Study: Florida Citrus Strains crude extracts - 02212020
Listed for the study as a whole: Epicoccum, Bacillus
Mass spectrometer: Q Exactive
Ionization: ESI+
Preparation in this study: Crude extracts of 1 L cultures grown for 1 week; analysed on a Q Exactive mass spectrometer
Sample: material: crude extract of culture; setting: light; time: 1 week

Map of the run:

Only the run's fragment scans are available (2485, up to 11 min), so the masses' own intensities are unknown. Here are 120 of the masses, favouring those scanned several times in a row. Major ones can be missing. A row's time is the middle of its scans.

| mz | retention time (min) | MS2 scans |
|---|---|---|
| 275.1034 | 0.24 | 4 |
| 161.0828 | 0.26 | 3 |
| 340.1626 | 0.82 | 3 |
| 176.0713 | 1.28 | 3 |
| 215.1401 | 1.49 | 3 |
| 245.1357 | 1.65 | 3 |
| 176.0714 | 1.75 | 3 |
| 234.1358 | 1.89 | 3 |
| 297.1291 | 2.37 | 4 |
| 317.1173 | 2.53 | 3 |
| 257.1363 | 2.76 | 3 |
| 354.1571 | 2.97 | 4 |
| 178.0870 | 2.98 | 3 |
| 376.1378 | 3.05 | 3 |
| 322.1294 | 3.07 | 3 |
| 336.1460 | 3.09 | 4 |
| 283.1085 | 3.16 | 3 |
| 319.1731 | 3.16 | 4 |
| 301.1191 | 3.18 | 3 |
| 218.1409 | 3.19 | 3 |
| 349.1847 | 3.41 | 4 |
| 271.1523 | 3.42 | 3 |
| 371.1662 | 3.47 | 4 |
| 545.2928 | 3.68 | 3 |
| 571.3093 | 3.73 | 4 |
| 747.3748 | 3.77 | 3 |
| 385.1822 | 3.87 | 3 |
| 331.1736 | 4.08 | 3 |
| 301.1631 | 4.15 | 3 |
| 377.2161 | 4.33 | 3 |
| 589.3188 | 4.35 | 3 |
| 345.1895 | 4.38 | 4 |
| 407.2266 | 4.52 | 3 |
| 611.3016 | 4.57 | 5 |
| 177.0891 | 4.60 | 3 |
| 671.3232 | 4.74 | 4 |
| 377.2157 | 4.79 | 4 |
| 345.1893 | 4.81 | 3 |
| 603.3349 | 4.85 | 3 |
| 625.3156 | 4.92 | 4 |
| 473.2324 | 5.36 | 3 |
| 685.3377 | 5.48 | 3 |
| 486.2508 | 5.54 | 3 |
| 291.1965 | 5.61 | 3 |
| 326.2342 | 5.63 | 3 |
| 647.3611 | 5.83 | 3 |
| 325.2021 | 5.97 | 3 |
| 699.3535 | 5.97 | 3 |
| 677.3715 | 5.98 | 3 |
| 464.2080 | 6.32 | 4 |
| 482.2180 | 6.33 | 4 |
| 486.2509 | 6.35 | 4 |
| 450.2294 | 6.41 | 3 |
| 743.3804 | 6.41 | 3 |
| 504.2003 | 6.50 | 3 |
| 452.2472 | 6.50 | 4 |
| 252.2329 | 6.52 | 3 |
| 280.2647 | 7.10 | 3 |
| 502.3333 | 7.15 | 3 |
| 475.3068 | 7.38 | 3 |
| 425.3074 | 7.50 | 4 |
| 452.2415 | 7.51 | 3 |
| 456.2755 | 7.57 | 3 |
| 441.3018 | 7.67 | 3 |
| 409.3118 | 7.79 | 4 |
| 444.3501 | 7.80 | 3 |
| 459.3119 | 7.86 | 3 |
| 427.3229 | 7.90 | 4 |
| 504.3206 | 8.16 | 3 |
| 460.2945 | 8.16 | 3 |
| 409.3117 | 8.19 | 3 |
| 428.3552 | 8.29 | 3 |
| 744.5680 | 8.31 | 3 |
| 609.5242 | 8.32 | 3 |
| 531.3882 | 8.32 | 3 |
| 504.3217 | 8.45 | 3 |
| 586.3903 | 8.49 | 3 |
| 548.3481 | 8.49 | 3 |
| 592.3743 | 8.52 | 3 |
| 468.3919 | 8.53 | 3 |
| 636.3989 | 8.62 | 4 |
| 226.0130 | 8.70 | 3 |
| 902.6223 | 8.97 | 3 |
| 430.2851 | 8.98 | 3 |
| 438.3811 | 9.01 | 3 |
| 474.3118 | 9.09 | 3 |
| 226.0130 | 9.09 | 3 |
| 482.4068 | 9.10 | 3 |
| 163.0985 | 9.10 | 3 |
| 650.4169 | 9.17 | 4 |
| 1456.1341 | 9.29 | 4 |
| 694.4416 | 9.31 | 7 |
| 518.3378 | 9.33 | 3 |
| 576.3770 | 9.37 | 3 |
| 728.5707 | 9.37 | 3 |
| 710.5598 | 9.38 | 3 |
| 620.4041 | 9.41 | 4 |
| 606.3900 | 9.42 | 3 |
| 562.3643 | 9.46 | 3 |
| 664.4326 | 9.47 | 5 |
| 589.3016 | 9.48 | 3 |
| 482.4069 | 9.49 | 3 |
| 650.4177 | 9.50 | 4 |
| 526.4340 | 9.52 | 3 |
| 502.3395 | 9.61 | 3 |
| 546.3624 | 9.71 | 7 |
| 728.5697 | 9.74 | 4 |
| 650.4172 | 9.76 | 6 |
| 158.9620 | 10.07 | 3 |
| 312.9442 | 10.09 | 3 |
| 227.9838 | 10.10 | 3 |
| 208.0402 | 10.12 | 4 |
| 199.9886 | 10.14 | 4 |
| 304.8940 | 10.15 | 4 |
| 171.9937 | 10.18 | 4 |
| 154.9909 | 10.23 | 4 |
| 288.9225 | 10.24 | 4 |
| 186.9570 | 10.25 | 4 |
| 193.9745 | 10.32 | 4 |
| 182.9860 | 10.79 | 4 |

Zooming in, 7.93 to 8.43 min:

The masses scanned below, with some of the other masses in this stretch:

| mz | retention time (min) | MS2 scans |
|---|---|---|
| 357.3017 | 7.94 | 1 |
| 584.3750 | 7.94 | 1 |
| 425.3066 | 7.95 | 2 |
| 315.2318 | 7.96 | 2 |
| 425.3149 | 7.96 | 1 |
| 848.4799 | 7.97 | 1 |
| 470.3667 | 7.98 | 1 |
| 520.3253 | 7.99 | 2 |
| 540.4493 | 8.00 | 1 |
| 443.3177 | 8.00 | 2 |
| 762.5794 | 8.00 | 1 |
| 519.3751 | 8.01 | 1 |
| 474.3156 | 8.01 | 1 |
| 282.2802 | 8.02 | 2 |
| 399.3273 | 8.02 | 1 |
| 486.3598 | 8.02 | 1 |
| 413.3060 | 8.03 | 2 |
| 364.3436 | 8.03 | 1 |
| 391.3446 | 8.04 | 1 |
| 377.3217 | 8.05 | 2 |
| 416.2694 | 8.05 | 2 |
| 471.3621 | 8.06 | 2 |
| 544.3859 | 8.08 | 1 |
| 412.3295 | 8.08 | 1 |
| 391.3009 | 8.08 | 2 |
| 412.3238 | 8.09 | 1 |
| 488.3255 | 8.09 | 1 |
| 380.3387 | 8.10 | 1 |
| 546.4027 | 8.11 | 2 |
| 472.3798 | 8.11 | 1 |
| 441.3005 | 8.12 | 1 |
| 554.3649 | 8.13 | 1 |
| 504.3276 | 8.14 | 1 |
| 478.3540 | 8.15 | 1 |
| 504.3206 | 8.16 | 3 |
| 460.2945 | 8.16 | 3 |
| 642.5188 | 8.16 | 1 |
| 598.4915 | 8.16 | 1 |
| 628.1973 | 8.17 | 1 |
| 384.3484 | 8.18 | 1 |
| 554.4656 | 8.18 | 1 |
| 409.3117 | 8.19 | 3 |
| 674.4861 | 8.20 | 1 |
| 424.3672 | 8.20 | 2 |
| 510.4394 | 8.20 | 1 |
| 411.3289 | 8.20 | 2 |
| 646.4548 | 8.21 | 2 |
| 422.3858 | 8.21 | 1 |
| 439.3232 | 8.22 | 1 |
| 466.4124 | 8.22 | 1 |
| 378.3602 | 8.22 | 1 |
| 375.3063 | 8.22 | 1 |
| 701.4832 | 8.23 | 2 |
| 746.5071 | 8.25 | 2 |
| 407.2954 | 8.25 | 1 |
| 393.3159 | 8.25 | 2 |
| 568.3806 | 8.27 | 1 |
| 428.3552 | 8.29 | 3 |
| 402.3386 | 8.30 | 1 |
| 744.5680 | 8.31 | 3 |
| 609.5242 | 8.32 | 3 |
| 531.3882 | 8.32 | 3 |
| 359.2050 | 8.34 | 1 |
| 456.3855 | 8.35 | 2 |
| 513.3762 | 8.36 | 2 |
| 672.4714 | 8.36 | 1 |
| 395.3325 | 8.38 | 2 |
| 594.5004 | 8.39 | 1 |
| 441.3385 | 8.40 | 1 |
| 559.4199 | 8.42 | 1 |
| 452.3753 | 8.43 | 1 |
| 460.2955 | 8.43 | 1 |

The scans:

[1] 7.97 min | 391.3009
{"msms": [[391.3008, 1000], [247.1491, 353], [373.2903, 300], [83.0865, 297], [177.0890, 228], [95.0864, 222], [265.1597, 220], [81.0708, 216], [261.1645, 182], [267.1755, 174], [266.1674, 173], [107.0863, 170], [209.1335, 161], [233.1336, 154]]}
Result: Best ion formula, uncertain: C28H39O+. This ion alone may not settle the call.
Assigned peaks: 391.3008 precursor; 373.2903 C28H37+ (H2O lost); 267.1755 C19H23O+; 266.1674 C19H22O+•; 265.1597 C19H21O+; 261.1645 C20H21+; 247.1491 C19H19+; 233.1336 C18H17+; 209.1335 C16H17+; 107.0863 C8H11+; 95.0864 C7H11+; 83.0865 C6H11+; 81.0708 C6H9+

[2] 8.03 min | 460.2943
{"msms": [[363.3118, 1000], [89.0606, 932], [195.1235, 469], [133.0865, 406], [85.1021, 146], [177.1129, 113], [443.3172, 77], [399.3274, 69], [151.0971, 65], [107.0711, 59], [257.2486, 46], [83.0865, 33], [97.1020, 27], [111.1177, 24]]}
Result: Likely CCCCCCCCCCCCOCCOCCOCCOCCOS(=O)(=O)O or a close isomer (C20H42O8S, [M+NH4]+).
Assigned peaks: 363.3118 C20H43O5+ (H3NO3S lost); 257.2486 C16H33O2+; 195.1235 C8H19O5+; 177.1129 C8H17O4+; 151.0971 C6H15O4+; 133.0865 C6H13O3+; 107.0711 C4H11O3+; 89.0606 C4H9O2+; 85.1021 C6H13+

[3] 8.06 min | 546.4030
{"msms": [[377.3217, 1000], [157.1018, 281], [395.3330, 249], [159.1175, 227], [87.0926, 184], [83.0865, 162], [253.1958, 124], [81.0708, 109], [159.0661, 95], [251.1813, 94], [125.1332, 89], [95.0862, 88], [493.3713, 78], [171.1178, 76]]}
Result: The ion is C29H56NO8+. A better scan would help confirm this. Some main peaks are unassigned, so the spectrum may be mixed.

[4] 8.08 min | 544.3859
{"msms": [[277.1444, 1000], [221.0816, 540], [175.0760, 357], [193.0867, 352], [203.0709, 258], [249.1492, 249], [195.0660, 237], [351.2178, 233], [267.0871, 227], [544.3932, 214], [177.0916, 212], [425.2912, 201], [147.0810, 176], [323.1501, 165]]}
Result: Best ion formula, uncertain: C29H54NO8+.
Assigned peaks: 544.3932 precursor; 425.2912 C24H41O6+; 277.1444 C16H21O4+; 267.0871 C13H15O6+; 249.1492 C15H21O3+; 221.0816 C12H13O4+; 203.0709 C12H11O3+; 195.0660 C10H11O4+; 193.0867 C11H13O3+; 177.0916 C11H13O2+; 175.0760 C11H11O2+; 147.0810 C10H11O+

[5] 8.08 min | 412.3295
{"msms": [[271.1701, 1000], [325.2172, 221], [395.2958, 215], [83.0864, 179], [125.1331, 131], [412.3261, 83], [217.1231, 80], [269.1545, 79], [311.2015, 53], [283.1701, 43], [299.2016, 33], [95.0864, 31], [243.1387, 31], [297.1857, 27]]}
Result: By mass alone: 125.1331 C9H17+, 83.0864 C6H11+.

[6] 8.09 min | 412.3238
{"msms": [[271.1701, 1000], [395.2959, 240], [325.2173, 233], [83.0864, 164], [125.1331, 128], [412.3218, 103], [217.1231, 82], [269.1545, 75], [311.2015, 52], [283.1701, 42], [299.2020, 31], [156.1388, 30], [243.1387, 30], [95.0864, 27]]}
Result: Ranked ion formulas (unconfirmed): C27H42NO2+ 0.76. If C27H42NO2+: peaks explained: 395.2959 C27H39O2+, 325.2173 C22H29O2+, 311.2015 C21H27O2+, 283.1701 C19H23O2+, 271.1701 C18H23O2+, 269.1545 C18H21O2+, 217.1231 C14H17O2+, 125.1331 C9H17+, 83.0864 C6H11+.

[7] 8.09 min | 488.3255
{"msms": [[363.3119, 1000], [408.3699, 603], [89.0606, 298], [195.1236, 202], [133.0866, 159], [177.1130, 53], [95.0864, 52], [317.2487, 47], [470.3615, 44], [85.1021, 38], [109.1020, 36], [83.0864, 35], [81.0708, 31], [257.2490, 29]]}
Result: Precursor loses SO3 to 408.3699. By mass alone: 133.0866 C6H13O3+, 95.0864 C7H11+, 89.0606 C4H9O2+. Often a marker: 133.0866 (polyethylene glycol unit), 89.0606 (polyethylene glycol unit); isomers are possible.

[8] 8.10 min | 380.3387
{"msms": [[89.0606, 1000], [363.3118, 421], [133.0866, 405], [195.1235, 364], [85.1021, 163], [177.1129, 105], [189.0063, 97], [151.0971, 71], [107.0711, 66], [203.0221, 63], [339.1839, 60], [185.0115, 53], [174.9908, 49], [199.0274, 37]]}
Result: Likely 3,6,9,12-Tetraoxatetracosan-1-ol, CCCCCCCCCCCCOCCOCCOCCOCCO or a close isomer (C20H42O5, [M+NH4]+).
Assigned peaks: 363.3118 C20H43O5+ (NH3 lost); 195.1235 C8H19O5+; 151.0971 C6H15O4+; 107.0711 C4H11O3+; 85.1021 C6H13+

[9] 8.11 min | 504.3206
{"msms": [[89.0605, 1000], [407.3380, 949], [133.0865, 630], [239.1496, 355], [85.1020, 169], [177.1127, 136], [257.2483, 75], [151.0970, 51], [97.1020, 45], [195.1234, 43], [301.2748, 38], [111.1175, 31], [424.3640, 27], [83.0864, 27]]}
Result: Tentatively C12-alkyl-5-ethoxy-sulfate, CCCCCCCCCCCCOCCOCCOCCOCCOCCOS(=O)(=O)O or a related isomer (C22H46O9S, [M+NH4]+).
Assigned peaks: 407.3380 C22H47O6+ (H3NO3S lost); 257.2483 C16H33O2+; 239.1496 C10H23O6+; 195.1234 C8H19O5+; 177.1127 C8H17O4+; 151.0970 C6H15O4+; 133.0865 C6H13O3+; 97.1020 C7H13+; 89.0605 C4H9O2+; 85.1020 C6H13+

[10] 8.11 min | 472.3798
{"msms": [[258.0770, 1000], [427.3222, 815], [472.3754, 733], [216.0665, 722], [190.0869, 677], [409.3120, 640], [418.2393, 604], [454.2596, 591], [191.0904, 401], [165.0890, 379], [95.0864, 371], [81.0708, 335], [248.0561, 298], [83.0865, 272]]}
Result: Precursor loses C2H7N to 427.3222. By mass alone: 95.0864 C7H11+, 83.0865 C6H11+, 81.0708 C6H9+.

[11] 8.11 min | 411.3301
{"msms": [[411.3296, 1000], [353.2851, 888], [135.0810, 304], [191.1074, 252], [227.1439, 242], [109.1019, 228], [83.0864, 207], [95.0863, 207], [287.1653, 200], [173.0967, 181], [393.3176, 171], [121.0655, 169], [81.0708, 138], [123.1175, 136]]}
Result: By mass alone: 135.0810 C9H11O+, 123.1175 C9H15+, 121.0655 C8H9O+, 109.1019 C8H13+, 95.0863 C7H11+, 83.0864 C6H11+, 81.0708 C6H9+.

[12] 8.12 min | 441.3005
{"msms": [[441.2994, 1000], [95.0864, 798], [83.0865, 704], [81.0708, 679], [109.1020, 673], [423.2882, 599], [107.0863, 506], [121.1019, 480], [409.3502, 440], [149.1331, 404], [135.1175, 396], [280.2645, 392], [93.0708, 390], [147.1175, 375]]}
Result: By mass alone: 149.1331 C11H17+, 147.1175 C11H15+, 135.1175 C10H15+, 121.1019 C9H13+, 109.1020 C8H13+, 107.0863 C8H11+, 95.0864 C7H11+, 93.0708 C7H9+, 83.0865 C6H11+, 81.0708 C6H9+.

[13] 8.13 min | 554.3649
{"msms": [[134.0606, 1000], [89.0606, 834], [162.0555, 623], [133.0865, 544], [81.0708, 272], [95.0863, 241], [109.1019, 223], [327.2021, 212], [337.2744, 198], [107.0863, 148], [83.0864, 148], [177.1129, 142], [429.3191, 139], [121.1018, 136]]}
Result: By mass alone: 133.0865 C6H13O3+, 121.1018 C9H13+, 109.1019 C8H13+, 107.0863 C8H11+, 95.0863 C7H11+, 89.0606 C4H9O2+, 83.0864 C6H11+, 81.0708 C6H9+. Often a marker: 133.0865 (polyethylene glycol unit), 89.0606 (polyethylene glycol unit); isomers are possible.

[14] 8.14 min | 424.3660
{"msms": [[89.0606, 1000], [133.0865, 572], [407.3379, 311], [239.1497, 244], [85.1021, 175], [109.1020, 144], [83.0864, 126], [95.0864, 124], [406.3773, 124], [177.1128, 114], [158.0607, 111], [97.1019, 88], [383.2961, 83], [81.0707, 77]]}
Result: [M+NH4]+ of C22H46O6: Laureth-5, CCCCCCCCCCCCOCCOCCOCCOCCOCCO, or an isomer much like it.
Assigned peaks: 407.3379 C22H47O6+ (NH3 lost); 239.1497 C10H23O6+; 109.1020 C8H13+; 97.1019 C7H13+; 95.0864 C7H11+; 85.1021 C6H13+; 83.0864 C6H11+; 81.0707 C6H9+
Structure candidates for C22H46O6 [M+NH4]+, most likely first: Laureth-5, CCCCCCCCCCCCOCCOCCOCCOCCOCCO (0.48); none of these (0.52)

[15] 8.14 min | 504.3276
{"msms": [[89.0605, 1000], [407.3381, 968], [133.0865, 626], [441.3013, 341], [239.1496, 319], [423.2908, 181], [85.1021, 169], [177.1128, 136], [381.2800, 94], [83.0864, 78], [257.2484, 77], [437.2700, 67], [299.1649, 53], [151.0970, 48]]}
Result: By mass alone: 133.0865 C6H13O3+, 89.0605 C4H9O2+, 85.1021 C6H13+, 83.0864 C6H11+. Often a marker: 133.0865 (polyethylene glycol unit), 89.0605 (polyethylene glycol unit); isomers are possible.

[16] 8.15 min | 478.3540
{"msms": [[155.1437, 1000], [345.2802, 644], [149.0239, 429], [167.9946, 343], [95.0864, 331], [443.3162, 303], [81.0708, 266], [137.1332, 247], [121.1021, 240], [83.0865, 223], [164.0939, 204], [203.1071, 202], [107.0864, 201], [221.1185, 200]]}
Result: Best ion formula, uncertain: C28H48NO5+.
Assigned peaks: 443.3162 C28H43O4+ (H2O + NH3 lost); 345.2802 C23H37O2+; 221.1185 C13H17O3+; 203.1071 C13H15O2+; 155.1437 C10H19O+; 149.0239 C8H5O3+; 137.1332 C10H17+; 121.1021 C9H13+; 107.0864 C8H11+; 95.0864 C7H11+; 83.0865 C6H11+; 81.0708 C6H9+

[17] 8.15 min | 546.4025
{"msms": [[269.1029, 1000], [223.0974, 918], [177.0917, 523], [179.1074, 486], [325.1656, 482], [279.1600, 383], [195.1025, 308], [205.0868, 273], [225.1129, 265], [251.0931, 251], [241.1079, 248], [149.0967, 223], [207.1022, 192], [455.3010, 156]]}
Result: Likely formula C29H52O8 ([M+NH4]+, ion C29H56NO8+).
Assigned peaks: 279.1600 C16H23O4+; 269.1029 C13H17O6+; 251.0931 C13H15O5+; 241.1079 C12H17O5+; 225.1129 C12H17O4+; 223.0974 C12H15O4+; 207.1022 C12H15O3+; 205.0868 C12H13O3+; 195.1025 C11H15O3+; 179.1074 C11H15O2+; 177.0917 C11H13O2+; 149.0967 C10H13O+

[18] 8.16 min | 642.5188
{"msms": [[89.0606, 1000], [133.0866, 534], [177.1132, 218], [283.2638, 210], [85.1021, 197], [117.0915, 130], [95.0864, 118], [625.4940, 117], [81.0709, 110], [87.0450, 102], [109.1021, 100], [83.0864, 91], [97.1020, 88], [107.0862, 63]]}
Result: Likely formula C33H68O10 ([M+NH4]+, ion C33H72NO10+). Class: Organooxygen compounds.
Assigned peaks: 625.4940 C33H69O10+ (NH3 lost); 283.2638 C18H35O2+; 177.1132 C8H17O4+; 133.0866 C6H13O3+; 117.0915 C6H13O2+; 109.1021 C8H13+; 107.0862 C8H11+; 97.1020 C7H13+; 95.0864 C7H11+; 89.0606 C4H9O2+; 87.0450 C4H7O2+; 85.1021 C6H13+; 83.0864 C6H11+; 81.0709 C6H9+
Structure candidates for C33H68O10 [M+NH4]+, most likely first: CCCCCCCCCCCCCCCOCCOCCOCCOCCOCCOCCOCCOCCOCCO (0.48); none of these (0.52)

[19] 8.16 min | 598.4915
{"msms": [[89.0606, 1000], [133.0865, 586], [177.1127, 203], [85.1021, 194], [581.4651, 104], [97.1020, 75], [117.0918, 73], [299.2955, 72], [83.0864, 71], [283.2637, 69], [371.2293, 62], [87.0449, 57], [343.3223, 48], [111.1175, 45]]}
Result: Tentatively CCCCCCCCCCCCCCCOCCOCCOCCOCCOCCOCCOCCOCCO or a related isomer (C31H64O9, [M+NH4]+).
Assigned peaks: 581.4651 C31H65O9+ (NH3 lost); 371.2293 C16H35O9+; 299.2955 C19H39O2+; 283.2637 C18H35O2+; 117.0918 C6H13O2+; 111.1175 C8H15+; 97.1020 C7H13+; 87.0449 C4H7O2+; 85.1021 C6H13+; 83.0864 C6H11+

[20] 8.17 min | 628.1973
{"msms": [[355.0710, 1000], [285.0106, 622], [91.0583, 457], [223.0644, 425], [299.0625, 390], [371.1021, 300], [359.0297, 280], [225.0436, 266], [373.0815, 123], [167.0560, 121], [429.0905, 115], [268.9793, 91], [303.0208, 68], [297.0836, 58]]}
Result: Reads as siloxane background ion.

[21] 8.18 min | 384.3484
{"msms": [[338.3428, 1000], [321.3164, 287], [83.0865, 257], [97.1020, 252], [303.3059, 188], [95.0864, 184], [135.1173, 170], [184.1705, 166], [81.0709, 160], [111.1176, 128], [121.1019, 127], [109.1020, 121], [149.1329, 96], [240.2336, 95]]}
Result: Likely formula C23H45NO3 ([M+H]+, ion C23H46NO3+).
Assigned peaks: 338.3428 C22H44NO+ (CH2O2 lost); 321.3164 C22H41O+ (CH5NO2 lost); 303.3059 C22H39+; 240.2336 C15H30NO+; 184.1705 C11H22NO+; 149.1329 C11H17+; 135.1173 C10H15+; 121.1019 C9H13+; 111.1176 C8H15+; 109.1020 C8H13+; 97.1020 C7H13+; 95.0864 C7H11+; 83.0865 C6H11+; 81.0709 C6H9+
Structure candidates for C23H45NO3 [M+H]+, most likely first: 23-amino-23-oxotricosanoic acid, NC(=O)CCCCCCCCCCCCCCCCCCCCCC(=O)O (0.14); none of these (0.86)

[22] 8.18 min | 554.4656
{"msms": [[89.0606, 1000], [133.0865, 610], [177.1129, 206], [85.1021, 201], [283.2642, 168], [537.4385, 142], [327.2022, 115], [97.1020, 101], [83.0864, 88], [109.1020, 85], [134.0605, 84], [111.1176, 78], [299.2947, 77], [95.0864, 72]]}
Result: Likely formula C29H60O8 ([M+NH4]+, ion C29H64NO8+). Class: Organooxygen compounds.
Assigned peaks: 537.4385 C29H61O8+ (NH3 lost); 327.2022 C14H31O8+; 283.2642 C18H35O2+; 111.1176 C8H15+; 109.1020 C8H13+; 97.1020 C7H13+; 95.0864 C7H11+; 85.1021 C6H13+; 83.0864 C6H11+
Structure candidates for C29H60O8 [M+NH4]+, most likely first: CCCCCCCCCCCCCCCOCCOCCOCCOCCOCCOCCOCCO (0.48); none of these (0.52)

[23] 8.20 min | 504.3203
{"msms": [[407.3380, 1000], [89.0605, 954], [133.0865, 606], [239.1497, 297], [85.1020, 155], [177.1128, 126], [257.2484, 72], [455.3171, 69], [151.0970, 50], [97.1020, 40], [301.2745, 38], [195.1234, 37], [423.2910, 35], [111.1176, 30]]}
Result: Tentatively C12-alkyl-5-ethoxy-sulfate, CCCCCCCCCCCCOCCOCCOCCOCCOCCOS(=O)(=O)O or a related isomer (C22H46O9S, [M+NH4]+).
Assigned peaks: 407.3380 C22H47O6+ (H3NO3S lost); 257.2484 C16H33O2+; 239.1497 C10H23O6+; 177.1128 C8H17O4+; 151.0970 C6H15O4+; 133.0865 C6H13O3+; 97.1020 C7H13+; 89.0605 C4H9O2+; 85.1020 C6H13+

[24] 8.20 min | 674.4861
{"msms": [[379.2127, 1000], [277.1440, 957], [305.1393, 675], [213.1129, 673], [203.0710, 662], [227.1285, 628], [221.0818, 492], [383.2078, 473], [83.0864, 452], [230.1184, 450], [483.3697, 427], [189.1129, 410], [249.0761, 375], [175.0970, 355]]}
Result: The ion is C36H68NO10+. A better scan would help confirm this.
Assigned peaks: 483.3697 C28H51O6+; 305.1393 C17H21O5+; 277.1440 C16H21O4+; 249.0761 C13H13O5+; 230.1184 C14H16NO2+; 227.1285 C12H19O4+; 221.0818 C12H13O4+; 213.1129 C11H17O4+; 203.0710 C12H11O3+; 189.1129 C9H17O4+; 175.0970 C8H15O4+; 83.0864 C6H11+

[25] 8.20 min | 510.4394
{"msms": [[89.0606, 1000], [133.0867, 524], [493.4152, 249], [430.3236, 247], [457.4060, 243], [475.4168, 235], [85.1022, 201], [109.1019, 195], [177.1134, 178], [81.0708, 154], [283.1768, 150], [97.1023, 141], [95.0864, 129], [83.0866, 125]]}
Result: Likely formula C27H56O7 ([M+NH4]+, ion C27H60NO7+).
Assigned peaks: 283.1768 C12H27O7+; 109.1019 C8H13+; 97.1023 C7H13+; 95.0864 C7H11+; 85.1022 C6H13+; 83.0866 C6H11+; 81.0708 C6H9+
Structure candidates for C27H56O7 [M+NH4]+, most likely first: CCCCCCCCCCCCCCCOCCOCCOCCOCCOCCOCCO (0.52); none of these (0.48)

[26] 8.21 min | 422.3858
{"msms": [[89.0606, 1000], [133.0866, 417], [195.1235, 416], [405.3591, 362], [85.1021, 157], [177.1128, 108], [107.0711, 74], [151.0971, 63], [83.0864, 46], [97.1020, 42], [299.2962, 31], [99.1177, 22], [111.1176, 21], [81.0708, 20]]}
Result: Tentatively 2-[2-[2-(2-pentadecoxyethoxy)ethoxy]ethoxy]ethanol, CCCCCCCCCCCCCCCOCCOCCOCCOCCO or a related isomer (C23H48O5, [M+NH4]+).
Assigned peaks: 405.3591 C23H49O5+ (NH3 lost); 195.1235 C8H19O5+; 151.0971 C6H15O4+; 107.0711 C4H11O3+; 97.1020 C7H13+; 85.1021 C6H13+; 83.0864 C6H11+

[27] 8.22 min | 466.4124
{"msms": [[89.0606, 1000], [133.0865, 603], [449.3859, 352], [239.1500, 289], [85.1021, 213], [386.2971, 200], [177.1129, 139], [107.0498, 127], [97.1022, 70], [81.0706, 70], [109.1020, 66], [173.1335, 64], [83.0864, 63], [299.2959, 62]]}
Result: Tentatively CCCCCCCCCCCCCCCOCCOCCOCCOCCOCCO or a related isomer (C25H52O6, [M+NH4]+). Class: Organooxygen compounds.
Assigned peaks: 449.3859 C25H53O6+ (NH3 lost); 239.1500 C10H23O6+; 173.1335 C13H17+; 109.1020 C8H13+; 107.0498 C7H7O+; 97.1022 C7H13+; 85.1021 C6H13+; 83.0864 C6H11+; 81.0706 C6H9+

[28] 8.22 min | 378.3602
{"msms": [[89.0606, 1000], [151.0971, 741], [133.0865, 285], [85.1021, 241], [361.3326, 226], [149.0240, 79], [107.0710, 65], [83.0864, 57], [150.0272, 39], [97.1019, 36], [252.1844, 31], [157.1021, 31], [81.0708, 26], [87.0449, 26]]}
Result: Likely formula C21H44O4 ([M+NH4]+, ion C21H48NO4+).
Assigned peaks: 361.3326 C21H45O4+ (NH3 lost); 151.0971 C6H15O4+; 107.0710 C4H11O3+; 85.1021 C6H13+; 83.0864 C6H11+
Structure candidates for C21H44O4 [M+NH4]+, most likely first: 2-[2-(2-pentadecoxyethoxy)ethoxy]ethanol, CCCCCCCCCCCCCCCOCCOCCOCCO (0.51); none of these (0.49)

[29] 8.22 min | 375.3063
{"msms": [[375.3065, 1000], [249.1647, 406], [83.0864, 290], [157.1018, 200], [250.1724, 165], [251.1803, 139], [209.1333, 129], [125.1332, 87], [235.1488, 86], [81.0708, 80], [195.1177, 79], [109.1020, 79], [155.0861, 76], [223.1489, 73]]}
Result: The ion is C28H39+.
Assigned peaks: 375.3065 precursor; 251.1803 C19H23+; 250.1724 C19H22+•; 249.1647 C19H21+; 235.1488 C18H19+; 223.1489 C17H19+; 209.1333 C16H17+; 195.1177 C15H15+; 157.1018 C12H13+; 155.0861 C12H11+; 125.1332 C9H17+; 109.1020 C8H13+; 83.0864 C6H11+; 81.0708 C6H9+

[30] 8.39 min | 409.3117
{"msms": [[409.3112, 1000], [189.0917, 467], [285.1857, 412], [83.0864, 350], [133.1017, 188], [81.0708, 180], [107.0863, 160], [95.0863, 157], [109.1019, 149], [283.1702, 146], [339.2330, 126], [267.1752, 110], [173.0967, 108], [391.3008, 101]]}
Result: Likely formula C28H40O2 ([M+H]+, ion C28H41O2+).
Assigned peaks: 409.3112 precursor; 391.3008 C28H39O+ (H2O lost); 339.2330 C23H31O2+ (C5H10 lost); 285.1857 C19H25O2+; 283.1702 C19H23O2+; 267.1752 C19H23O+; 189.0917 C12H13O2+; 173.0967 C12H13O+; 133.1017 C10H13+; 109.1019 C8H13+; 107.0863 C8H11+; 95.0863 C7H11+; 83.0864 C6H11+; 81.0708 C6H9+
Structure candidates for C28H40O2 [M+H]+, most likely first: ganodesterone, CC(C)C(C)C=CC(C)C1CCC2C3=CC(=O)C4=CC(=O)CCC4(C)C3CCC21C (0.14); CC(C)C(C)C=CC(C)C1CCC2C3=C(CCC21C)C1(C)CCC(=O)CC1=CC3=O (in silico) (0.10); none of these (0.76)

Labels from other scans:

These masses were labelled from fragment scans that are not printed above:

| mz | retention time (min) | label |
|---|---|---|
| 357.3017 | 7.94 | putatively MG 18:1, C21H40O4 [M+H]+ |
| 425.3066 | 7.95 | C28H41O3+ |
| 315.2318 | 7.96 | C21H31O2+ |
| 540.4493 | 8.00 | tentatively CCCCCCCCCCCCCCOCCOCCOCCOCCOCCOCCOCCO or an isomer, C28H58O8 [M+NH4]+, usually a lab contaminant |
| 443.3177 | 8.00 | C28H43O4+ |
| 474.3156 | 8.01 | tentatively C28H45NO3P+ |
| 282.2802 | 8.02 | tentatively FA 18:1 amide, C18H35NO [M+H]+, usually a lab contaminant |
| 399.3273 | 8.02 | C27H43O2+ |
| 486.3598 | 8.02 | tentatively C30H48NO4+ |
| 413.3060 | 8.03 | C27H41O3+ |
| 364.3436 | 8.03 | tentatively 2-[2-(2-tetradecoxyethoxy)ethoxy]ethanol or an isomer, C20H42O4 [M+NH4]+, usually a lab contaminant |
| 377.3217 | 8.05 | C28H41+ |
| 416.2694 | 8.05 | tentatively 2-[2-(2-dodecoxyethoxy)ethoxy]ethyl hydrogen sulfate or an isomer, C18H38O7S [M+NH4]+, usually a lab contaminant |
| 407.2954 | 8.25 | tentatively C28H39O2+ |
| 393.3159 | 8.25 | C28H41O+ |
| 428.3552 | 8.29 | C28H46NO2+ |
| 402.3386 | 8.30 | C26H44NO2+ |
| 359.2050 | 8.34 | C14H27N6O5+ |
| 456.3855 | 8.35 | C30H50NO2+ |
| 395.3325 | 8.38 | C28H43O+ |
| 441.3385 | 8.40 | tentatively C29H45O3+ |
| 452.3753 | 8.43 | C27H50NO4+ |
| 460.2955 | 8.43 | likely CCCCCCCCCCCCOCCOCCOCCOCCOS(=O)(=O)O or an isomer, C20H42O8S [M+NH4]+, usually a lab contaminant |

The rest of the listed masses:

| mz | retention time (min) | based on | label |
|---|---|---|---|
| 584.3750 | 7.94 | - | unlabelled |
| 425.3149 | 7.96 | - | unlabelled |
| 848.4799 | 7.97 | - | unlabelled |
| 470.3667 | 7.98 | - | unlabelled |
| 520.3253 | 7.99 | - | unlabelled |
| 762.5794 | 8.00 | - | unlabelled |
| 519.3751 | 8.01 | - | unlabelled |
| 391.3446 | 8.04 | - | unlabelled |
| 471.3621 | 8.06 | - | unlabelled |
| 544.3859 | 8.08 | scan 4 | tentatively C29H54NO8+ |
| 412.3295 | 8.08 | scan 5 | unlabelled |
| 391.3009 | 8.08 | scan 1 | tentatively C28H39O+ |
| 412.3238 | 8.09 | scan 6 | unlabelled |
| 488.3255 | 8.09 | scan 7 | unlabelled |
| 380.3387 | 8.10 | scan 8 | likely 3,6,9,12-Tetraoxatetracosan-1-ol or an isomer, C20H42O5 [M+NH4]+, usually a lab contaminant |
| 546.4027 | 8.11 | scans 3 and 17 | probably C29H52O8 [M+NH4]+ |
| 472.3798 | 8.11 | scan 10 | unlabelled |
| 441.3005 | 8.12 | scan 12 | unlabelled |
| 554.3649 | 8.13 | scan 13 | unlabelled |
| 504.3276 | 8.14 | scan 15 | unlabelled |
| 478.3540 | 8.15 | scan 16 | tentatively C28H48NO5+ |
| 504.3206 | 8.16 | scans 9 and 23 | tentatively C12-alkyl-5-ethoxy-sulfate or an isomer, C22H46O9S [M+NH4]+, usually a lab contaminant |
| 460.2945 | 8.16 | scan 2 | likely CCCCCCCCCCCCOCCOCCOCCOCCOS(=O)(=O)O or an isomer, C20H42O8S [M+NH4]+, usually a lab contaminant |
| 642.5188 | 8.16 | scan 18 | probably C33H68O10 [M+NH4]+, in a PEG-type series, so probably a contaminant |
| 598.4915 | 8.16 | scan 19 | tentatively CCCCCCCCCCCCCCCOCCOCCOCCOCCOCCOCCOCCOCCO or an isomer, C31H64O9 [M+NH4]+, usually a lab contaminant |
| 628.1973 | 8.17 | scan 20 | probably a siloxane background ion |
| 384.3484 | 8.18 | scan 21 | probably C23H45NO3 [M+H]+ |
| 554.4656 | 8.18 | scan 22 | probably C29H60O8 [M+NH4]+, in a PEG-type series, so probably a contaminant |
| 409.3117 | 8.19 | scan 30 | probably C28H40O2 [M+H]+ |
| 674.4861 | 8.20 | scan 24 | probably C36H68NO10+ |
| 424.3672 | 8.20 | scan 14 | Laureth-5 or an isomer, C22H46O6 [M+NH4]+, usually a lab contaminant |
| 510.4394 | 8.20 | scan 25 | probably C27H56O7 [M+NH4]+, in a PEG-type series, so probably a contaminant |
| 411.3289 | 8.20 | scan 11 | unlabelled |
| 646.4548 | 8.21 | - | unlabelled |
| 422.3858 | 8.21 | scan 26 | tentatively 2-[2-[2-(2-pentadecoxyethoxy)ethoxy]ethoxy]ethanol or an isomer, C23H48O5 [M+NH4]+, usually a lab contaminant |
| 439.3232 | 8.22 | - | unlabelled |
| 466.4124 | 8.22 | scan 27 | tentatively CCCCCCCCCCCCCCCOCCOCCOCCOCCOCCO or an isomer, C25H52O6 [M+NH4]+, usually a lab contaminant |
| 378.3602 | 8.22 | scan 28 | probably C21H44O4 [M+NH4]+, in a PEG-type series, so probably a contaminant |
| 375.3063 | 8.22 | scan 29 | C28H39+ |
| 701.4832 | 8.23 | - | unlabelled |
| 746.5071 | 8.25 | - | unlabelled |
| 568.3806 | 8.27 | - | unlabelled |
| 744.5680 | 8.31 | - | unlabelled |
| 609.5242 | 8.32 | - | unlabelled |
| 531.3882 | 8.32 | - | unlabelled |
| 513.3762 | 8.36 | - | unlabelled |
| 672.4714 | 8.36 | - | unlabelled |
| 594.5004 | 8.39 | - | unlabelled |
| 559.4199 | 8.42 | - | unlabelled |